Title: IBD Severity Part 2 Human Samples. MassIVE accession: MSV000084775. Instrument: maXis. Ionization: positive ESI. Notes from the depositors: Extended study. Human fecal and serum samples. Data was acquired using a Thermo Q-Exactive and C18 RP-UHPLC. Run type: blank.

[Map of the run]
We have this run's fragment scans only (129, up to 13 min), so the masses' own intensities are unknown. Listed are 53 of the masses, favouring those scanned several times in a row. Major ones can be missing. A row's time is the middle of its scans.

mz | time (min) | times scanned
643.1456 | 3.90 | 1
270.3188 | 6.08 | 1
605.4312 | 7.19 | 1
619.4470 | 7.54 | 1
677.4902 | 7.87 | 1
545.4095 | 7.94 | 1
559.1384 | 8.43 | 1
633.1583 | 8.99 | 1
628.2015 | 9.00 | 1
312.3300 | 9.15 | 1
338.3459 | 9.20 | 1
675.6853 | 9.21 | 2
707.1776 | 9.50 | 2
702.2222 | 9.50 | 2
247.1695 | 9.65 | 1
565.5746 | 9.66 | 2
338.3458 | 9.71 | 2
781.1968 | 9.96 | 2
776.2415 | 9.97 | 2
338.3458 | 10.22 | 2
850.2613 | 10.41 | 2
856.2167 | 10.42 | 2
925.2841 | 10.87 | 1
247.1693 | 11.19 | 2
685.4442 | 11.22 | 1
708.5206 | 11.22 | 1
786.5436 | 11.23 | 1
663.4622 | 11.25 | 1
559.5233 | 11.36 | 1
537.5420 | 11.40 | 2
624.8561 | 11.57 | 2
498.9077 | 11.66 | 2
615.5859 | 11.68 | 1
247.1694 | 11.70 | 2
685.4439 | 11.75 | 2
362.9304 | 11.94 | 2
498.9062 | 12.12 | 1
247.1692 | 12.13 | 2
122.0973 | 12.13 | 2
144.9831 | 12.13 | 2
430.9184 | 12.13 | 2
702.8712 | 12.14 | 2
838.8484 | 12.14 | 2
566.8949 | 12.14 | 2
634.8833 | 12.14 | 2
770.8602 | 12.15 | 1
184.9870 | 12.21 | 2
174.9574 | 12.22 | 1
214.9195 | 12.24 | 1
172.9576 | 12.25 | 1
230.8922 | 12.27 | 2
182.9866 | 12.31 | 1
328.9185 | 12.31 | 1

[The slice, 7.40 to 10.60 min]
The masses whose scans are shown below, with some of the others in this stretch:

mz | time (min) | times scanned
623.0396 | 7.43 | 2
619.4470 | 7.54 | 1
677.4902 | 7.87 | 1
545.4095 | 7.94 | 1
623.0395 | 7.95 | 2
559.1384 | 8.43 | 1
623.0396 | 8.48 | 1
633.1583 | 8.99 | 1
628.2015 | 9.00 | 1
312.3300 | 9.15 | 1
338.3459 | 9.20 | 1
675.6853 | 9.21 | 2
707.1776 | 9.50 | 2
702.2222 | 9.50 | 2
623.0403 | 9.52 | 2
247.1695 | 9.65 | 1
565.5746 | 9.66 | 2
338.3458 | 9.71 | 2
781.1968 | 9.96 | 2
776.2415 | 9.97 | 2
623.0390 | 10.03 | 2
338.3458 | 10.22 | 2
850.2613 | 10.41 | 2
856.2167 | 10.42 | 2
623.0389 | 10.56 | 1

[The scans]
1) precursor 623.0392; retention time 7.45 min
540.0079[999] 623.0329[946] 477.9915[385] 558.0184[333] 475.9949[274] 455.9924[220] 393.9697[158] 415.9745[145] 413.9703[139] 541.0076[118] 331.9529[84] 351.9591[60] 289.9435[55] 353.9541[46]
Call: Likely inorganic or metal-containing ion. This scan alone may not settle the call.

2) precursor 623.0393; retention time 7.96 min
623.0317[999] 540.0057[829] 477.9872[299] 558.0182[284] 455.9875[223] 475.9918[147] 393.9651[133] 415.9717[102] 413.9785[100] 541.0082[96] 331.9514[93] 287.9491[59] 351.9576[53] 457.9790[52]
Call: Likely inorganic or metal-containing ion. This scan alone may not settle the call.

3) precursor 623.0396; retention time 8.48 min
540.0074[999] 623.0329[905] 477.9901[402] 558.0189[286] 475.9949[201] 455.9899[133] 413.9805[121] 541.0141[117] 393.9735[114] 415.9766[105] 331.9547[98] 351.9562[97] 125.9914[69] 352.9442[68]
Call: Likely inorganic or metal-containing ion. This scan alone may not settle the call.

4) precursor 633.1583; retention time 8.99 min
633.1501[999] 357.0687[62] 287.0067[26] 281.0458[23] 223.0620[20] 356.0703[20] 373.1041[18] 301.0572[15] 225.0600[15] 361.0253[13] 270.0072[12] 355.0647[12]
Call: Likely siloxane background ion. This scan alone may not settle the call.

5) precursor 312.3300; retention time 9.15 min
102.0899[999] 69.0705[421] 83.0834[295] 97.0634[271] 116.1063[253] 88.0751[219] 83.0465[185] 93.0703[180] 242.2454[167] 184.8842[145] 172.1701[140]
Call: Likely formula C20H41NO ([M+H]+, ion C20H42NO+).
Annotated peaks: 242.2454 C15H32NO+ | 172.1701 C10H22NO+ | 116.1063 C6H14NO+ | 102.0899 C5H12NO+ | 97.0634 C6H9O+ | 93.0703 C7H9+ | 88.0751 C4H10NO+ | 83.0834 C6H11+ | 69.0705 C5H9+

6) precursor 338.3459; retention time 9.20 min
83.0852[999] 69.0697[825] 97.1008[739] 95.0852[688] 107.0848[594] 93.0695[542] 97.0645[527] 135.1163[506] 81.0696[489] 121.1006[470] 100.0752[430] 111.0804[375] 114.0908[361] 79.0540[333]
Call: Likely the lipid FA 22:1 amide (C22H43NO, [M+H]+).
Annotated peaks: 135.1163 C10H15+ | 121.1006 C9H13+ | 114.0908 C6H12NO+ | 111.0804 C7H11O+ | 107.0848 C8H11+ | 100.0752 C5H10NO+ | 97.1008 C7H13+ | 97.0645 C6H9O+ | 95.0852 C7H11+ | 93.0695 C7H9+ | 83.0852 C6H11+ | 81.0696 C6H9+ | 79.0540 C6H7+ | 69.0697 C5H9+

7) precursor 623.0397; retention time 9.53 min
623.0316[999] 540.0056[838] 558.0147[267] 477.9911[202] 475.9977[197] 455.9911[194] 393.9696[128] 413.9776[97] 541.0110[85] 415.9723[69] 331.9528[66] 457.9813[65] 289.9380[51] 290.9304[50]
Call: Likely inorganic or metal-containing ion. This scan alone may not settle the call.

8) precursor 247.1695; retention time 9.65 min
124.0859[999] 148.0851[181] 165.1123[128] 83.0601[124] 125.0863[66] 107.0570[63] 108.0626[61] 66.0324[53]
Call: Tentative composition C12H19N6+.
Annotated peaks: 165.1123 C8H13N4+ | 148.0851 C8H10N3+ | 124.0859 C6H10N3+ | 83.0601 C4H7N2+ | 66.0324 C4H4N+

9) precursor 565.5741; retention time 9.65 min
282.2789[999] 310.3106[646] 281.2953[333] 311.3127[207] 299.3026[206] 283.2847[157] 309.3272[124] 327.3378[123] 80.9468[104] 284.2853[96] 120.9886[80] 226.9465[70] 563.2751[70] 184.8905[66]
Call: [M+H]+ of C36H72N2O2; probably N-[2-(hexadecanoylamino)ethyl]octadecanamide, CCCCCCCCCCCCCCCCCC(=O)NCCNC(=O)CCCCCCCCCCCCCCC or a near isomer.
Annotated peaks: 327.3378 C20H43N2O+ | 310.3106 C20H40NO+ | 309.3272 C20H41N2+ | 299.3026 C18H39N2O+ | 282.2789 C18H36NO+ | 281.2953 C18H37N2+

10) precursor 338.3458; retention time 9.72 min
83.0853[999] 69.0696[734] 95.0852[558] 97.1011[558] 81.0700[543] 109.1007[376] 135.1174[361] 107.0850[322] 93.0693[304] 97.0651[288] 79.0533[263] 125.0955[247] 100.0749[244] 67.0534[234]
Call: Likely the lipid FA 22:1 amide (C22H43NO, [M+H]+).
Annotated peaks: 135.1174 C10H15+ | 125.0955 C8H13O+ | 109.1007 C8H13+ | 107.0850 C8H11+ | 100.0749 C5H10NO+ | 97.1011 C7H13+ | 97.0651 C6H9O+ | 95.0852 C7H11+ | 93.0693 C7H9+ | 83.0853 C6H11+ | 81.0700 C6H9+ | 79.0533 C6H7+ | 69.0696 C5H9+ | 67.0534 C5H7+

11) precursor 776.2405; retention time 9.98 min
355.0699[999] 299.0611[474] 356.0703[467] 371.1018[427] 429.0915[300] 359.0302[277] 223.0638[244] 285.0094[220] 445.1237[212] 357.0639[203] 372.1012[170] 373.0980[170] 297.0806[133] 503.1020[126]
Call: Likely siloxane background ion.

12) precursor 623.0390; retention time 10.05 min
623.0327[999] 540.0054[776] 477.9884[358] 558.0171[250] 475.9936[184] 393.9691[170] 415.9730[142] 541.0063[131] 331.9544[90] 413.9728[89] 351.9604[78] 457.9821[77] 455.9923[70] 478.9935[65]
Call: Likely inorganic or metal-containing ion. This scan alone may not settle the call.

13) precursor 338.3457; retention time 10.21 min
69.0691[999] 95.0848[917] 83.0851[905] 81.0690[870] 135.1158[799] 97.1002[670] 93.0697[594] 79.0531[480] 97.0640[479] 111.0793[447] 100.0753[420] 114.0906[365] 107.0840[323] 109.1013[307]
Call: Likely the lipid FA 22:1 amide (C22H43NO, [M+H]+).
Annotated peaks: 135.1158 C10H15+ | 114.0906 C6H12NO+ | 111.0793 C7H11O+ | 109.1013 C8H13+ | 107.0840 C8H11+ | 100.0753 C5H10NO+ | 97.1002 C7H13+ | 97.0640 C6H9O+ | 95.0848 C7H11+ | 93.0697 C7H9+ | 83.0851 C6H11+ | 81.0690 C6H9+ | 79.0531 C6H7+ | 69.0691 C5H9+

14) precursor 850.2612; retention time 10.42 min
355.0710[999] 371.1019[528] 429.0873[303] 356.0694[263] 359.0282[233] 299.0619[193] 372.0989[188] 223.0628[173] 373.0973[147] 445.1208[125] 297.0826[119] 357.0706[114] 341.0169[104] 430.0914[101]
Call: Likely siloxane background ion.

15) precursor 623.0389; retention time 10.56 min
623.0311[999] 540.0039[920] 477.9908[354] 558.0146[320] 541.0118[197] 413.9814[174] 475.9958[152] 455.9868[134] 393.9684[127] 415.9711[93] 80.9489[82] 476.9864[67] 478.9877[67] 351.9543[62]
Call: Likely inorganic or metal-containing ion. This scan alone may not settle the call.

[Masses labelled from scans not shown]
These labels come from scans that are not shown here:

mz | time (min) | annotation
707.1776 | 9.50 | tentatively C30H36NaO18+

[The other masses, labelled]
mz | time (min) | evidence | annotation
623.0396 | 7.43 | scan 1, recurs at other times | probably an inorganic or metal-containing ion (perhaps background, or a peak's tail)
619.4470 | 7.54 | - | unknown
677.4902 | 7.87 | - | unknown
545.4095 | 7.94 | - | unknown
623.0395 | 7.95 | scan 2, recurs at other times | probably an inorganic or metal-containing ion (perhaps background, or a peak's tail)
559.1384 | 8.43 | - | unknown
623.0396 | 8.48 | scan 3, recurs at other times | probably an inorganic or metal-containing ion (perhaps background, or a peak's tail)
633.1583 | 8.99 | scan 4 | probably a siloxane background ion
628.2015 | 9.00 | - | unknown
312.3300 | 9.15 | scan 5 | probably C20H41NO [M+H]+
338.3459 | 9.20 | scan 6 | likely FA 22:1 amide, C22H43NO [M+H]+, usually a lab contaminant
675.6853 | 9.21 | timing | probably [2M+H]+ of the molecule that gives 338.3459 (likely FA 22:1 amide), usually a lab contaminant
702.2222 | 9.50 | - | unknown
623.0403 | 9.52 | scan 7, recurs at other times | probably an inorganic or metal-containing ion (perhaps background, or a peak's tail)
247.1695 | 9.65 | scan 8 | tentatively C12H19N6+
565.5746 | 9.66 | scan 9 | likely N-[2-(hexadecanoylamino)ethyl]octadecanamide or an isomer, C36H72N2O2 [M+H]+, usually a lab contaminant
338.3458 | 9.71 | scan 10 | likely FA 22:1 amide, C22H43NO [M+H]+, usually a lab contaminant
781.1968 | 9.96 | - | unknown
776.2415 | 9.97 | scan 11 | probably a siloxane background ion
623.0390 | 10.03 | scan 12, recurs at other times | probably an inorganic or metal-containing ion (perhaps background, or a peak's tail)
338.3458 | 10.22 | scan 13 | likely FA 22:1 amide, C22H43NO [M+H]+, usually a lab contaminant
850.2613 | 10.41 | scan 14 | probably a siloxane background ion
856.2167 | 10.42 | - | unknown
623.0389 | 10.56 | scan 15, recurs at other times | probably an inorganic or metal-containing ion (perhaps background, or a peak's tail)

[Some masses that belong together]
- At 9.20 min, 2 masses probably come from one molecule, likely FA 22:1 amide (C22H43NO), usually a lab contaminant: 338.3459 [M+H]+ and 675.6853 [2M+H]+.